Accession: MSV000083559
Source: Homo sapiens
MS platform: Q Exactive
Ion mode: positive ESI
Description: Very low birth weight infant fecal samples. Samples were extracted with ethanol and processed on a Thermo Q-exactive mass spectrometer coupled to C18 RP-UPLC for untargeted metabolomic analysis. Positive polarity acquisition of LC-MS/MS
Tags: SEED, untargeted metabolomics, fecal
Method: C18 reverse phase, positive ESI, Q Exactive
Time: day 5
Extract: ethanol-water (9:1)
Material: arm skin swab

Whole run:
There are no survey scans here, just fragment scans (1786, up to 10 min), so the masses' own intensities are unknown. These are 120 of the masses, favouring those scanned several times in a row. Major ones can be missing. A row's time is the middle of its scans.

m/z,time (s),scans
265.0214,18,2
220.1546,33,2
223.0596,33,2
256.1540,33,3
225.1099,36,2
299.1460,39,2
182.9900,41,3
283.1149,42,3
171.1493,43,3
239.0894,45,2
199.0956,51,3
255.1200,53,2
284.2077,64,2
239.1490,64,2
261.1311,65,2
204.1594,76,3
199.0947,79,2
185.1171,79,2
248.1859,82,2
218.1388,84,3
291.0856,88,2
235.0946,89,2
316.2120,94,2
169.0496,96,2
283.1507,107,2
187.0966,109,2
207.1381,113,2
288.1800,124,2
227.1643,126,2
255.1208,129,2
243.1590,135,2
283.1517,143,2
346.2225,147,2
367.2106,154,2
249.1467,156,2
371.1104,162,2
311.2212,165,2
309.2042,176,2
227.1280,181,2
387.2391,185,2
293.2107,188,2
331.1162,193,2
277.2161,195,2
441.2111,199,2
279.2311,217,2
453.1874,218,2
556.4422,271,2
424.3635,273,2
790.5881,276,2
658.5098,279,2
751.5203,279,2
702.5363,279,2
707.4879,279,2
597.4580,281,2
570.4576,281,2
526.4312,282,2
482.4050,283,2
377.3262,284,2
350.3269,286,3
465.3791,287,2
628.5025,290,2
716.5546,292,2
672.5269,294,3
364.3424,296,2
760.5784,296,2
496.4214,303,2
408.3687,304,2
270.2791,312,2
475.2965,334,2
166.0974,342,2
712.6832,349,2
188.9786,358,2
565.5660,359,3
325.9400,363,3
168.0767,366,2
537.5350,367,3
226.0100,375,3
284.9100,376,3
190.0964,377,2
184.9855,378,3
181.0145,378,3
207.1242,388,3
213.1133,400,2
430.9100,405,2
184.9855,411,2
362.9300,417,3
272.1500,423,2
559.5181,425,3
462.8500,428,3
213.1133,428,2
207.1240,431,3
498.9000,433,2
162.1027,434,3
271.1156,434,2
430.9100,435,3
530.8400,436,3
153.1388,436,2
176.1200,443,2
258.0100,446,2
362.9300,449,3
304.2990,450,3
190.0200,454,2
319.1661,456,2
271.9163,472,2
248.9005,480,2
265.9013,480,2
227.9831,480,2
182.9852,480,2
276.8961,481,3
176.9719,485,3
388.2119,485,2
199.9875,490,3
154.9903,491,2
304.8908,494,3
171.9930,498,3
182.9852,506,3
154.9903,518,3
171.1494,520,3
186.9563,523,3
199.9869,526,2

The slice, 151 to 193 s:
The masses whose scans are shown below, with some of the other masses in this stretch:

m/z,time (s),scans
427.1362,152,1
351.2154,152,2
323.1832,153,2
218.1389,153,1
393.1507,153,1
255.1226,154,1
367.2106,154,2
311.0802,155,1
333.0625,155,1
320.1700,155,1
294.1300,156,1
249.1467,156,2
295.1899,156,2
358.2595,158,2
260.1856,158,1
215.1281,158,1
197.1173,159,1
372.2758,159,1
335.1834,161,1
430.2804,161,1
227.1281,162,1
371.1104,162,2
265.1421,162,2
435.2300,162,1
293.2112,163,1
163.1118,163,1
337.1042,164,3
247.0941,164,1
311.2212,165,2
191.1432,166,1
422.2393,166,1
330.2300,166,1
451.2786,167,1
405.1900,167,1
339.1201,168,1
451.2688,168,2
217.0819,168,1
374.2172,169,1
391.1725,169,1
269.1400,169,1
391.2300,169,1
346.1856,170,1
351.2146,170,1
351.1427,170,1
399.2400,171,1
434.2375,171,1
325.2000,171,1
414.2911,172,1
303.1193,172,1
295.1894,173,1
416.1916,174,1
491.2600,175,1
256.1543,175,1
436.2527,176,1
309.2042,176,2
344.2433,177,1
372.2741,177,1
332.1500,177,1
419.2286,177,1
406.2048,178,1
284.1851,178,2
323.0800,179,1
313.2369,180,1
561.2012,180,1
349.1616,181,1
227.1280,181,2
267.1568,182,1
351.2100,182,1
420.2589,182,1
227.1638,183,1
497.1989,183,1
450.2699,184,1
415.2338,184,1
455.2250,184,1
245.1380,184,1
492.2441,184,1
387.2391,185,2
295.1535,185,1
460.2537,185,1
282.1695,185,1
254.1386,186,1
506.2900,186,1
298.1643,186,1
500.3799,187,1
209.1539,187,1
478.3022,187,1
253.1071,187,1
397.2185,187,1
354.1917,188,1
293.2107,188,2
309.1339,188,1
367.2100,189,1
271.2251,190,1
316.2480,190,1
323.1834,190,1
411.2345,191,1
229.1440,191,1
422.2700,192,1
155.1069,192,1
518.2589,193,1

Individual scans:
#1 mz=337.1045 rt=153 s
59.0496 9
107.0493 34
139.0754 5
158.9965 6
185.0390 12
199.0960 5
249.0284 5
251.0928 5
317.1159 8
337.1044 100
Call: Ion C18H18NaO5+, likely [M+Na]+ of C18H18O5; structure open. This scan alone may not settle the call. (p = 0.83).
Annotated peaks:
- 337.1044 precursor
- 251.0928 C13H15O5+ (C5H3Na lost)
- 199.0960 C10H15O4+ (C8H3NaO lost)
- 139.0754 C8H11O2+ (C10H7NaO3 lost)
- 107.0493 C7H7O+
- 59.0496 C3H7O+

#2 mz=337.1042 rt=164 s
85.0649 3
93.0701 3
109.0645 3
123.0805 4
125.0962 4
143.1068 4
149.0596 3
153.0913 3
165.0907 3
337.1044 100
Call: Best ion formula, uncertain: C18H18NaO5+. (p = 0.53).
Annotated peaks:
- 337.1044 precursor
- 165.0907 C10H13O2+ (C8H5NaO3 lost)
- 153.0913 C9H13O2+ (C9H5NaO3 lost)
- 149.0596 C9H9O2+ (C9H9NaO3 lost)
- 125.0962 C8H13O+
- 123.0805 C8H11O+
- 109.0645 C7H9O+
- 93.0701 C7H9+
- 85.0649 C5H9O+

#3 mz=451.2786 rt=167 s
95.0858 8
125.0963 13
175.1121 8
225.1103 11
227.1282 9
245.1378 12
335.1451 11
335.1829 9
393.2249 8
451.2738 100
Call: Low-mass fragments fit 95.0858 C7H11+. No formula scored well. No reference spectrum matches.

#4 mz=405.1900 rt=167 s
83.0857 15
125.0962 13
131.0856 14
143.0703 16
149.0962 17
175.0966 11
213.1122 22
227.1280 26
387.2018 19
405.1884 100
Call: Best ion formula, uncertain: C22H29O7+. This scan alone may not settle the call. (p = 0.69).
Annotated peaks:
- 405.1884 precursor
- 227.1280 C12H19O4+ (C10H10O3 lost)
- 213.1122 C11H17O4+ (C11H12O3 lost)
- 175.0966 C8H15O4+
- 149.0962 C10H13O+
- 143.0703 C7H11O3+
- 131.0856 C10H11+
- 125.0962 C8H13O+
- 83.0857 C6H11+

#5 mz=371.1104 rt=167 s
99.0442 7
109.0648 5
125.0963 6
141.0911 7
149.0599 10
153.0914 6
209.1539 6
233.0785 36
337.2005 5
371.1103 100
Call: Ion C18H20NaO7+, likely [M+Na]+ of C18H20O7; structure open. (p = 0.89).
Annotated peaks:
- 371.1103 precursor
- 233.0785 C11H14NaO4+ (C7H6O3 lost)
- 153.0914 C9H13O2+
- 149.0599 C9H9O2+
- 141.0911 C8H13O2+
- 125.0963 C8H13O+
- 109.0648 C7H9O+
- 99.0442 C5H7O2+

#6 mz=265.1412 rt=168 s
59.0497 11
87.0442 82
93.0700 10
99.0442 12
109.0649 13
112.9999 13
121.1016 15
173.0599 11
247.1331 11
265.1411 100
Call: Composition C13H22NaO4+; not identified further. This ion alone may not settle the call. (p = 0.95).
Annotated peaks:
- 265.1411 precursor
- 121.1016 C9H13+ (C4H9NaO4 lost)
- 109.0649 C7H9O+ (C6H13NaO3 lost)
- 99.0442 C5H7O2+ (C8H15NaO2 lost)
- 93.0700 C7H9+ (C6H13NaO4 lost)
- 87.0442 C4H7O2+ (C9H15NaO2 lost)
- 59.0497 C3H7O+

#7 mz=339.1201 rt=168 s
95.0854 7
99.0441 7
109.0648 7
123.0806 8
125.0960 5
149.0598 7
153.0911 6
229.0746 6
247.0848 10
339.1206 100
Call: Low-mass fragments fit 95.0854 C7H11+. Candidate ion formulas, none certain: C15H19N2O7+ 0.09. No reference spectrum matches.

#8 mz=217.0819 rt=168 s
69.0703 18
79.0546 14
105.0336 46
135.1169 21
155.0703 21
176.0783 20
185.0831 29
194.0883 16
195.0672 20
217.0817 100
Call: Best ion formula, uncertain: C8H13N2O5+. This spectrum alone may not be enough to confirm it. (p = 0.68).
Annotated peaks:
- 217.0817 precursor
- 105.0336 C7H5O+
- 79.0546 C6H7+ (C2H6N2O5 lost)
- 69.0703 C5H9+ (C3H4N2O5 lost)

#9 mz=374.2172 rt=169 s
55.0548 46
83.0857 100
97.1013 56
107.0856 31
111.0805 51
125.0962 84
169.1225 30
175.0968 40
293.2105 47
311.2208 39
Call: Best ion formula, uncertain: C18H32NO7+. (p = 0.62).
Annotated peaks:
- 175.0968 C8H15O4+ (C10H17NO3 lost)
- 169.1225 C10H17O2+
- 125.0962 C8H13O+
- 111.0805 C7H11O+
- 107.0856 C8H11+
- 97.1013 C7H13+
- 83.0857 C6H11+
- 55.0548 C4H7+

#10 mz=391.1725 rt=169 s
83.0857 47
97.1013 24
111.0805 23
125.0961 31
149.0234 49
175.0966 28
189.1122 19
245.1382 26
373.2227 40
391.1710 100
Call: Best ion formula, uncertain: C19H28NaO7+. This spectrum alone may not be enough to confirm it. (p = 0.67).
Annotated peaks:
- 391.1710 precursor
- 245.1382 C12H21O5+ (C7H7NaO2 lost)
- 189.1122 C9H17O4+
- 175.0966 C8H15O4+
- 149.0234 C8H5O3+
- 125.0961 C8H13O+
- 111.0805 C7H11O+
- 97.1013 C7H13+
- 83.0857 C6H11+

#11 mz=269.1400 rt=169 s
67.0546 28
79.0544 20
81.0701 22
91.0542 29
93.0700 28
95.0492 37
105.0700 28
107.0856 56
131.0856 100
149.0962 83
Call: Ion C14H21O5+, likely [M+H]+ of C14H20O5; structure open. (p = 0.84).
Annotated peaks:
- 149.0962 C10H13O+ (C4H8O4 lost)
- 131.0856 C10H11+ (C4H10O5 lost)
- 107.0856 C8H11+ (C6H10O5 lost)
- 105.0700 C8H9+ (C6H12O5 lost)
- 95.0492 C6H7O+ (C8H14O4 lost)
- 93.0700 C7H9+ (C7H12O5 lost)
- 91.0542 C7H7+ (C7H14O5 lost)
- 81.0701 C6H9+ (C8H12O5 lost)
- 79.0544 C6H7+ (C8H14O5 lost)
- 67.0546 C5H7+

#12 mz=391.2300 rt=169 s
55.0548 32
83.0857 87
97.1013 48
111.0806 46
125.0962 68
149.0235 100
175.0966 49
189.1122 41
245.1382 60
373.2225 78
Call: Best ion formula, uncertain: C19H35O8+.
Annotated peaks:
- 373.2225 C19H33O7+ (H2O lost)
- 245.1382 C12H21O5+ (C7H14O3 lost)
- 189.1122 C9H17O4+
- 175.0966 C8H15O4+
- 149.0235 C8H5O3+
- 125.0962 C8H13O+
- 111.0806 C7H11O+
- 97.1013 C7H13+
- 83.0857 C6H11+
- 55.0548 C4H7+

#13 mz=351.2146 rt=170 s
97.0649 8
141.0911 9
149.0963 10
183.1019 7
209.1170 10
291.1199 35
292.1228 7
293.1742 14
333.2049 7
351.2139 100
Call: Best ion formula, uncertain: C20H31O5+. This scan alone may not settle the call. (p = 0.84).
Annotated peaks:
- 351.2139 precursor
- 333.2049 C20H29O4+ (H2O lost)
- 293.1742 C17H25O4+ (C3H6O lost)
- 209.1170 C12H17O3+ (C8H14O2 lost)
- 183.1019 C10H15O3+ (C10H16O2 lost)
- 149.0963 C10H13O+
- 141.0911 C8H13O2+
- 97.0649 C6H9O+

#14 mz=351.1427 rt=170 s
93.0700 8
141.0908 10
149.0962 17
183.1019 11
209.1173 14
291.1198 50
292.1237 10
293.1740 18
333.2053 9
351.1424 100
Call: Ion C16H24NaO7+, likely [M+Na]+ of C16H24O7; structure open. (p = 0.80).
Annotated peaks:
- 351.1424 precursor
- 291.1198 C14H20NaO5+ (C2H4O2 lost)
- 209.1173 C12H17O3+ (C4H7NaO4 lost)
- 183.1019 C10H15O3+ (C6H9NaO4 lost)
- 149.0962 C10H13O+
- 141.0908 C8H13O2+
- 93.0700 C7H9+

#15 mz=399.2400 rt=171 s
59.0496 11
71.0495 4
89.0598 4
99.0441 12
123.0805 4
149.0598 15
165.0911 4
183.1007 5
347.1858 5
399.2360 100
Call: Best ion formula, uncertain: C21H35O7+. (p = 0.57).
Annotated peaks:
- 399.2360 precursor
- 347.1858 C20H27O5+
- 183.1007 C10H15O3+
- 165.0911 C10H13O2+
- 149.0598 C9H9O2+
- 123.0805 C8H11O+
- 99.0441 C5H7O2+
- 89.0598 C4H9O2+
- 71.0495 C4H7O+
- 59.0496 C3H7O+
Chance of each structure for C21H34O7 [M+H]+:
- 0.46 CCCCOCCOCCOCCOCCOCCOC(=O)c1ccccc1
- 0.54 other

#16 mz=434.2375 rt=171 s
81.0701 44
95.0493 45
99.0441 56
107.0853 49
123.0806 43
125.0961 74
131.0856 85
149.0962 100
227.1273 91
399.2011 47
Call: Best ion formula, uncertain: C20H36NO9+. (p = 0.77).
Annotated peaks:
- 399.2011 C20H31O8+ (H2O + NH3 lost)
- 227.1273 C12H19O4+
- 149.0962 C10H13O+
- 131.0856 C10H11+
- 125.0961 C8H13O+
- 123.0806 C8H11O+
- 107.0853 C8H11+
- 99.0441 C5H7O2+
- 95.0493 C6H7O+
- 81.0701 C6H9+

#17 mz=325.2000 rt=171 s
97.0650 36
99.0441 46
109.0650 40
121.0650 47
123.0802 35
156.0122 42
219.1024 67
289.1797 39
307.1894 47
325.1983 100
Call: Composition C18H29O5+; not identified further. (p = 1.00).
Annotated peaks:
- 325.1983 precursor
- 307.1894 C18H27O4+ (H2O lost)
- 289.1797 C18H25O3+ (2 H2O lost)
- 123.0802 C8H11O+
- 121.0650 C8H9O+
- 109.0650 C7H9O+
- 99.0441 C5H7O2+
- 97.0650 C6H9O+

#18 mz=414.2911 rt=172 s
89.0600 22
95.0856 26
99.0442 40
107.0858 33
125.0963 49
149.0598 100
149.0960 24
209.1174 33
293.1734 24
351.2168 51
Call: Low-mass fragments fit 107.0858 C8H11+, 95.0856 C7H11+, 89.0600 C4H9O2+. Possible markers: 89.0600 (polyethylene glycol unit). No formula scored well. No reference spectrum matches.

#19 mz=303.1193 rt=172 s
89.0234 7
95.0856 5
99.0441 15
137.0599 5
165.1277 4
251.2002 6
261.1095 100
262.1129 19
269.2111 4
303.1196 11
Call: Best ion formula, uncertain: C15H20NaO5+. (p = 0.63).
Annotated peaks:
- 303.1196 precursor
- 261.1095 C13H18NaO4+ (C2H2O lost)
- 137.0599 C8H9O2+ (C7H11NaO3 lost)
- 99.0441 C5H7O2+
- 95.0856 C7H11+
- 89.0234 C3H5O3+

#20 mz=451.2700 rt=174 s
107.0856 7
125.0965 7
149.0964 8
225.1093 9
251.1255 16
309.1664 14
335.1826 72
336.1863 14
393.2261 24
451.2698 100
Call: Low-mass fragments fit 107.0856 C8H11+. No formula scored well. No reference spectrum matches.

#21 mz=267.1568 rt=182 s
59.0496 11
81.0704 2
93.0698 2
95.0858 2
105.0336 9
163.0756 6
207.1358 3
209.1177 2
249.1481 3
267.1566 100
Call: Best ion formula, uncertain: C13H24NaO4+. This spectrum alone may not be enough to confirm it. (p = 0.67).
Annotated peaks:
- 267.1566 precursor
- 207.1358 C11H20NaO2+ (C2H4O2 lost)
- 105.0336 C7H5O+
- 95.0858 C7H11+ (C6H13NaO4 lost)
- 93.0698 C7H9+
- 81.0704 C6H9+ (C7H15NaO4 lost)
- 59.0496 C3H7O+
Chance of each structure for C13H24O4 [M+Na]+:
- 0.23 Brassylic acid, O=C(O)CCCCCCCCCCCC(=O)O
- 0.03 CC(C)C(O)C1(C)CCC(C(=O)O)C(C)(C)O1
- 0.74 other

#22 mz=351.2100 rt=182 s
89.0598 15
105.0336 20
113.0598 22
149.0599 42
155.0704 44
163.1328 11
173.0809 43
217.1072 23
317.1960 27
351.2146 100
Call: Low-mass fragments fit 163.1328 C8H19O3+, 89.0598 C4H9O2+. Possible markers: 89.0598 (polyethylene glycol unit). No formula scored well. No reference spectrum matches.

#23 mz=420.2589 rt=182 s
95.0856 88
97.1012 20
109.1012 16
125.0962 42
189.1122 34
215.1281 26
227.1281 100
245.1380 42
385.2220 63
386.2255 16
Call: Best ion formula, uncertain: C20H38NO8+.
Annotated peaks:
- 385.2220 C20H33O7+ (H2O + NH3 lost)
- 245.1380 C12H21O5+ (C8H17NO3 lost)
- 227.1281 C12H19O4+ (C8H19NO4 lost)
- 215.1281 C11H19O4+
- 189.1122 C9H17O4+
- 125.0962 C8H13O+
- 109.1012 C8H13+
- 97.1012 C7H13+
- 95.0856 C7H11+

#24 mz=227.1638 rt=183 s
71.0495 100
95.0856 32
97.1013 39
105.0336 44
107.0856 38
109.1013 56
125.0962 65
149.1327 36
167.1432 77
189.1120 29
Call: Ion C13H23O3+, likely [M+H]+ of C13H22O3; structure open. (p = 0.77).
Annotated peaks:
- 167.1432 C11H19O+ (C2H4O2 lost)
- 149.1327 C11H17+ (C2H6O3 lost)
- 125.0962 C8H13O+ (C5H10O2 lost)
- 109.1013 C8H13+ (C5H10O3 lost)
- 107.0856 C8H11+ (C5H12O3 lost)
- 105.0336 C7H5O+
- 97.1013 C7H13+ (C6H10O3 lost)
- 95.0856 C7H11+ (C6H12O3 lost)
- 71.0495 C4H7O+ (C9H16O2 lost)

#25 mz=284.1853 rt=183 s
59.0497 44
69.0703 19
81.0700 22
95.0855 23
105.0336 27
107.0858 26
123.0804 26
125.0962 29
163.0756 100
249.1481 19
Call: Ion C15H26NO4+, likely [M+NH4]+ of C15H22O4; structure open. (p = 0.83).
Annotated peaks:
- 249.1481 C15H21O3+ (H2O + NH3 lost)
- 125.0962 C8H13O+ (C7H13NO3 lost)
- 123.0804 C8H11O+ (C7H15NO3 lost)
- 107.0858 C8H11+ (C7H15NO4 lost)
- 105.0336 C7H5O+
- 95.0855 C7H11+ (C8H15NO4 lost)
- 81.0700 C6H9+
- 69.0703 C5H9+
- 59.0497 C3H7O+

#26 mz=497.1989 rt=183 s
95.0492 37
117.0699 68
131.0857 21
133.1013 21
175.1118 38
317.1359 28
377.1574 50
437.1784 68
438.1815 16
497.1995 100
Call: Ion C22H34NaO11+, likely [M+Na]+ of C22H34O11; structure open. (p = 0.80).
Annotated peaks:
- 497.1995 precursor
- 437.1784 C20H30NaO9+ (C2H4O2 lost)
- 317.1359 C16H22NaO5+ (C6H12O6 lost)
- 175.1118 C12H15O+
- 133.1013 C10H13+
- 131.0857 C10H11+
- 117.0699 C9H9+
- 95.0492 C6H7O+

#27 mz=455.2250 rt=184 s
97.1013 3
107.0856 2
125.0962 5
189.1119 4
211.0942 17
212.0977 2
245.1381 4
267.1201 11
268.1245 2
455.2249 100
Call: Best ion formula, uncertain: C21H36NaO9+.
Annotated peaks:
- 455.2249 precursor
- 267.1201 C12H20NaO5+ (C9H16O4 lost)
- 245.1381 C12H21O5+
- 211.0942 C9H16NaO4+
- 189.1119 C9H17O4+
- 125.0962 C8H13O+
- 107.0856 C8H11+
- 97.1013 C7H13+

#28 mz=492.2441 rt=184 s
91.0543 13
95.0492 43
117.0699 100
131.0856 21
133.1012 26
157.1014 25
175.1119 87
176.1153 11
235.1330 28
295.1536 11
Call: Comes out with scan 26, and the two masses fit one molecule, C22H34O11, as [M+Na]+ there and [M+NH4]+ here. The ion is then C22H38NO11+.
Annotated peaks:
- 295.1536 C16H23O5+ (C6H15NO6 lost)
- 235.1330 C14H19O3+
- 175.1119 C12H15O+
- 157.1014 C12H13+
- 133.1012 C10H13+
- 131.0856 C10H11+
- 117.0699 C9H9+
- 95.0492 C6H7O+
- 91.0543 C7H7+

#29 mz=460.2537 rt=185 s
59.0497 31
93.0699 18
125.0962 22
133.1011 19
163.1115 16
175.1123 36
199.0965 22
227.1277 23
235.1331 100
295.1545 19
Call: Best ion formula, uncertain: C22H38NO9+. (p = 0.78).
Annotated peaks:
- 295.1545 C16H23O5+ (C6H15NO4 lost)
- 235.1331 C14H19O3+
- 227.1277 C12H19O4+
- 199.0965 C10H15O4+
- 175.1123 C12H15O+
- 163.1115 C11H15O+
- 133.1011 C10H13+
- 125.0962 C8H13O+
- 93.0699 C7H9+
- 59.0497 C3H7O+

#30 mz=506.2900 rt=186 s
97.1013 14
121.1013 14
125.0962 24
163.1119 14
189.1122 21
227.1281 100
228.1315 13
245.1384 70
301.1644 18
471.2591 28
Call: Low-mass fragments fit 121.1013 C9H13+, 97.1013 C7H13+. No formula scored well. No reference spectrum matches.

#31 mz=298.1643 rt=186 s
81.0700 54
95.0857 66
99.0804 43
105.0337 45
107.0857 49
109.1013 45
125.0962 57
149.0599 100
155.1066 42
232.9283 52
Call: Ion C15H24NO5+, likely [M+NH4]+ of C15H20O5; structure open. (p = 0.76).
Annotated peaks:
- 155.1066 C9H15O2+ (C6H9NO3 lost)
- 149.0599 C9H9O2+ (C6H15NO3 lost)
- 125.0962 C8H13O+ (C7H11NO4 lost)
- 109.1013 C8H13+ (C7H11NO5 lost)
- 107.0857 C8H11+ (C7H13NO5 lost)
- 105.0337 C7H5O+ (C8H19NO4 lost)
- 99.0804 C6H11O+ (C9H13NO4 lost)
- 95.0857 C7H11+
- 81.0700 C6H9+

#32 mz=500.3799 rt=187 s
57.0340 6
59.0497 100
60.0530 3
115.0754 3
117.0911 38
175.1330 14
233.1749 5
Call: [M+NH4]+ of C24H50O9, probably PPG (8), CC(O)COC(C)COC(C)COC(C)COC(C)COC(C)COC(C)COC(C)CO. (p = 0.72). Likely class: Organooxygen compounds.
Annotated peaks:
- 233.1749 C12H25O4+
- 175.1330 C9H19O3+
- 117.0911 C6H13O2+
- 59.0497 C3H7O+
- 57.0340 C3H5O+
Chance of each structure for C24H50O9 [M+NH4]+:
- 0.72 PPG (8), CC(O)COC(C)COC(C)COC(C)COC(C)COC(C)COC(C)COC(C)CO
- 0.06 CC(O)COC(C)COC(C)COC(C)COCC(C)OCC(C)OCC(C)OCC(C)O
- 0.22 other

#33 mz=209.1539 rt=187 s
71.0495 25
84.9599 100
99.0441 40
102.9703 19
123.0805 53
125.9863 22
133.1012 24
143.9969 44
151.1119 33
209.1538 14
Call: Appears at about the same time as scan 24, and together they fit one molecule, C13H22O3, as [M+H]+ there and [M+H-H2O]+ here. That would make the ion C13H21O2+.
Annotated peaks:
- 209.1538 precursor
- 151.1119 C10H15O+ (C3H6O lost)
- 133.1012 C10H13+ (C3H8O2 lost)
- 123.0805 C8H11O+ (C5H10O lost)
- 99.0441 C5H7O2+ (C8H14 lost)
- 71.0495 C4H7O+ (C9H14O lost)
Chance of each structure for C13H20O2 [M+H]+:
- 0.25 CC(=O)C=CC12OC1(C)CCCC2(C)C
- 0.09 hydroxy-beta-ionone, CC(=O)C=CC1=C(C)CC(O)CC1(C)C
- 0.66 other

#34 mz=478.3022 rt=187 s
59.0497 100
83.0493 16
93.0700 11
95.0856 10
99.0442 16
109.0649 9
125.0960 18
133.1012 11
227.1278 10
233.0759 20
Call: Ion C23H44NO9+, likely [M+NH4]+ of C23H40O9; structure open. (p = 0.84).
Annotated peaks:
- 227.1278 C12H19O4+
- 133.1012 C10H13+
- 125.0960 C8H13O+
- 109.0649 C7H9O+
- 99.0442 C5H7O2+
- 95.0856 C7H11+
- 93.0700 C7H9+
- 83.0493 C5H7O+
- 59.0497 C3H7O+

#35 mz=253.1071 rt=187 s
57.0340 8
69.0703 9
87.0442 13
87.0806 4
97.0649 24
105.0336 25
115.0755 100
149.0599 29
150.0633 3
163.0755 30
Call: Ion C13H17O5+, likely [M+H]+ of C13H16O5; structure open. (p = 0.85).
Annotated peaks:
- 163.0755 C10H11O2+ (C3H6O3 lost)
- 149.0599 C9H9O2+ (C4H8O3 lost)
- 115.0755 C6H11O2+ (C7H6O3 lost)
- 105.0336 C7H5O+ (C6H12O4 lost)
- 97.0649 C6H9O+ (C7H8O4 lost)
- 87.0442 C4H7O2+ (C9H10O3 lost)
- 69.0703 C5H9+ (C8H8O5 lost)
- 57.0340 C3H5O+ (C10H12O4 lost)

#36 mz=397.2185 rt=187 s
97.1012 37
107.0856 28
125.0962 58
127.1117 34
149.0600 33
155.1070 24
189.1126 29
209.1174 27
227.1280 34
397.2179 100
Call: Best ion formula, uncertain: C19H34NaO7+. This ion alone may not settle the call. (p = 0.69).
Annotated peaks:
- 397.2179 precursor
- 227.1280 C12H19O4+ (C7H15NaO3 lost)
- 209.1174 C12H17O3+
- 189.1126 C9H17O4+
- 155.1070 C9H15O2+
- 149.0600 C9H9O2+
- 127.1117 C8H15O+
- 125.0962 C8H13O+
- 107.0856 C8H11+
- 97.1012 C7H13+

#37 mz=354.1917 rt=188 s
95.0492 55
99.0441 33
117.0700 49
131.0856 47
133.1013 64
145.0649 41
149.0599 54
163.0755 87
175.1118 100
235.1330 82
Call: Composition C18H28NO6+; not identified further. This scan alone may not settle the call. (p = 0.93).
Annotated peaks:
- 235.1330 C14H19O3+ (C4H9NO3 lost)
- 175.1118 C12H15O+ (C6H13NO5 lost)
- 163.0755 C10H11O2+ (C8H17NO4 lost)
- 149.0599 C9H9O2+
- 145.0649 C10H9O+
- 133.1013 C10H13+
- 131.0856 C10H11+
- 117.0700 C9H9+
- 99.0441 C5H7O2+
- 95.0492 C6H7O+

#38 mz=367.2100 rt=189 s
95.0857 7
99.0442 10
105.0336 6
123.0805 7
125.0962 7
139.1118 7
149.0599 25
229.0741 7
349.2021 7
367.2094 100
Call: Ion C20H31O6+, likely [M+H]+ of C20H30O6; structure open. This scan alone may not settle the call. (p = 0.76).
Annotated peaks:
- 367.2094 precursor
- 349.2021 C20H29O5+ (H2O lost)
- 149.0599 C9H9O2+
- 139.1118 C9H15O+
- 125.0962 C8H13O+
- 123.0805 C8H11O+
- 105.0336 C7H5O+
- 99.0442 C5H7O2+
- 95.0857 C7H11+

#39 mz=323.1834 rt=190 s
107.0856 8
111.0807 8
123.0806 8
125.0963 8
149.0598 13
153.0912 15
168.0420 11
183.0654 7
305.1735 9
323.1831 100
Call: Best ion formula, uncertain: C18H27O5+. This scan alone may not settle the call. (p = 0.87).
Annotated peaks:
- 323.1831 precursor
- 305.1735 C18H25O4+ (H2O lost)
- 183.0654 C9H11O4+ (C9H16O lost)
- 168.0420 C8H8O4+•
- 153.0912 C9H13O2+ (C9H14O3 lost)
- 149.0598 C9H9O2+ (C9H18O3 lost)
- 125.0963 C8H13O+ (C10H14O4 lost)
- 123.0806 C8H11O+
- 111.0807 C7H11O+
- 107.0856 C8H11+

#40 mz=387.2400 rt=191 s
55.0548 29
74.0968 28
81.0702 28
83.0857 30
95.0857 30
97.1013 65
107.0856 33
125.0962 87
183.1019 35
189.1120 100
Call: Best ion formula, uncertain: C20H35O7+. (p = 0.76).
Annotated peaks:
- 189.1120 C9H17O4+ (C11H18O3 lost)
- 183.1019 C10H15O3+
- 125.0962 C8H13O+
- 107.0856 C8H11+
- 97.1013 C7H13+
- 95.0857 C7H11+
- 83.0857 C6H11+
- 81.0702 C6H9+
- 55.0548 C4H7+

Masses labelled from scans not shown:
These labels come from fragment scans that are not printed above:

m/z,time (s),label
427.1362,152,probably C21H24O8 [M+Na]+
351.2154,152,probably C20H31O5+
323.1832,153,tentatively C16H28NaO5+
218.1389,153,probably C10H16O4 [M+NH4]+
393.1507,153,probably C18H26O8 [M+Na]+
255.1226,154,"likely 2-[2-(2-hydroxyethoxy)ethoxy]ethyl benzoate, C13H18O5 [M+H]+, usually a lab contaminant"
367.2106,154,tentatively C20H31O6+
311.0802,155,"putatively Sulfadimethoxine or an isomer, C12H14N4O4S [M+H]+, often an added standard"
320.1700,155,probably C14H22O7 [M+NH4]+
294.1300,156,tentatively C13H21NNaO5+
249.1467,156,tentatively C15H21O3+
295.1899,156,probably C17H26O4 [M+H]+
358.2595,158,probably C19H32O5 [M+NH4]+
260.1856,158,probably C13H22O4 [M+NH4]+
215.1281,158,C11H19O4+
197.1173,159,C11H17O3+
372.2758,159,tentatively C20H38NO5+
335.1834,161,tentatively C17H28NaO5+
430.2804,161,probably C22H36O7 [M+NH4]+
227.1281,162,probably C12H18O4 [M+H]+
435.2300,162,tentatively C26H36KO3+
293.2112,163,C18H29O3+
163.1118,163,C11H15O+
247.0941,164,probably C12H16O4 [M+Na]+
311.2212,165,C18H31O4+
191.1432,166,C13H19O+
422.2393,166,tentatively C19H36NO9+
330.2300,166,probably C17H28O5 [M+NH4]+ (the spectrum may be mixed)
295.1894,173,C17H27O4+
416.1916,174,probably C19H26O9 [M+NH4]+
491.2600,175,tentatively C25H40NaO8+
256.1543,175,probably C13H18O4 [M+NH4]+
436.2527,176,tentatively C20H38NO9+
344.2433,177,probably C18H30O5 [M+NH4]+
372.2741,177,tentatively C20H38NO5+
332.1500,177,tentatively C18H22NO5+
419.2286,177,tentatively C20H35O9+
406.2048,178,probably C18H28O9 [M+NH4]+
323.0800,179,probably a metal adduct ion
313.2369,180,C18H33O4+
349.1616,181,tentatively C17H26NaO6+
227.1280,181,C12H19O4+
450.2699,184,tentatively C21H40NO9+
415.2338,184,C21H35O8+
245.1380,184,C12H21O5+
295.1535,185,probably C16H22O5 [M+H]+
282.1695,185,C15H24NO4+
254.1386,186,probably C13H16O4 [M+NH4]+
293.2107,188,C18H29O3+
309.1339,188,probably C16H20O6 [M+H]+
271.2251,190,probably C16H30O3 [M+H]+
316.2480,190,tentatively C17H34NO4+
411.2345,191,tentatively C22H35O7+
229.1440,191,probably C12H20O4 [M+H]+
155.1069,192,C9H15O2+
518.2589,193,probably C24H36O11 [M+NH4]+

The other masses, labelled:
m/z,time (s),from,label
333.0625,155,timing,"probably [M+Na]+ of the molecule that gives 311.0802 (putatively Sulfadimethoxine or an isomer), often an added standard"
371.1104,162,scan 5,probably C18H20O7 [M+Na]+
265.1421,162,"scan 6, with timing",probably [M+Na]+ of the molecule that gives 260.1856 (C13H22O4)
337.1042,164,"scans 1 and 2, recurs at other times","probably C18H18O5 [M+Na]+ (perhaps background, or a peak's tail)"
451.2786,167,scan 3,unassigned
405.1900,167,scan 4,tentatively C22H29O7+
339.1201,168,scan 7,unassigned
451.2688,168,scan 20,unassigned
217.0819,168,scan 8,tentatively C8H13N2O5+
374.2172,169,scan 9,tentatively C18H32NO7+
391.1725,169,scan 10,tentatively C19H28NaO7+
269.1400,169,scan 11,probably C14H20O5 [M+H]+
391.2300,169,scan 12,tentatively C19H35O8+
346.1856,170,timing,probably [M+NH4]+ of the molecule that gives 351.1427 (C16H24O7)
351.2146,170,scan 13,tentatively C20H31O5+
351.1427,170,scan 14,probably C16H24O7 [M+Na]+
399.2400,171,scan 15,tentatively C21H35O7+
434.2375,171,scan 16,tentatively C20H36NO9+
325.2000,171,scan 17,C18H29O5+
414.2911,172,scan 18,unassigned
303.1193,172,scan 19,tentatively C15H20NaO5+
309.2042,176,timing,probably [M+H-H2O]+ of the molecule that gives 344.2433 (C18H30O5)
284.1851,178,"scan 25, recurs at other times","probably C15H22O4 [M+NH4]+ (perhaps background, or a peak's tail)"
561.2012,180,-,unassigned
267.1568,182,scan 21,tentatively C13H24NaO4+
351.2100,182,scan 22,unassigned
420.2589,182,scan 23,tentatively C20H38NO8+
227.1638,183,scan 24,probably C13H22O3 [M+H]+
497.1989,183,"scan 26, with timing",probably [M+Na]+ of the molecule that gives 492.2441 (C22H34O11)
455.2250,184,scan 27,tentatively C21H36NaO9+
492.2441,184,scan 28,probably C22H34O11 [M+NH4]+
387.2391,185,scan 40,tentatively C20H35O7+
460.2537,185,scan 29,tentatively C22H38NO9+
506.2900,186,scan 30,unassigned
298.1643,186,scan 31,probably C15H20O5 [M+NH4]+
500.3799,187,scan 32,"likely PPG (8), C24H50O9 [M+NH4]+, usually a lab contaminant"
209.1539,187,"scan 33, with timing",probably [M+H-H2O]+ of the molecule that gives 227.1638 (C13H22O3)
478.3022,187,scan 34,probably C23H40O9 [M+NH4]+
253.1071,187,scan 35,probably C13H16O5 [M+H]+
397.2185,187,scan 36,tentatively C19H34NaO7+
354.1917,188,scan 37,probably C18H28NO6+
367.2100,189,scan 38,probably C20H30O6 [M+H]+
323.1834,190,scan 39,tentatively C18H27O5+
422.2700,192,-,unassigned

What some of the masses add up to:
- At 155 s, 2 masses probably come from one molecule, putatively Sulfadimethoxine or an isomer (C12H14N4O4S), often an added standard: 311.0802 [M+H]+ and 333.0625 [M+Na]+.
- At 158 s, 2 masses probably come from one molecule, C13H22O4: 260.1856 [M+NH4]+ and 265.1421 [M+Na]+.
- At 170 s, 2 masses probably come from one molecule, C16H24O7: 351.1427 [M+Na]+ and 346.1856 [M+NH4]+.
- At 177 s, 2 masses probably come from one molecule, C18H30O5: 344.2433 [M+NH4]+ and 309.2042 [M+H-H2O]+.
- At 183 s, 2 masses probably come from one molecule, C13H22O3: 227.1638 [M+H]+ and 209.1539 [M+H-H2O]+.
- At 184 s, 2 masses probably come from one molecule, C22H34O11: 492.2441 [M+NH4]+ and 497.1989 [M+Na]+.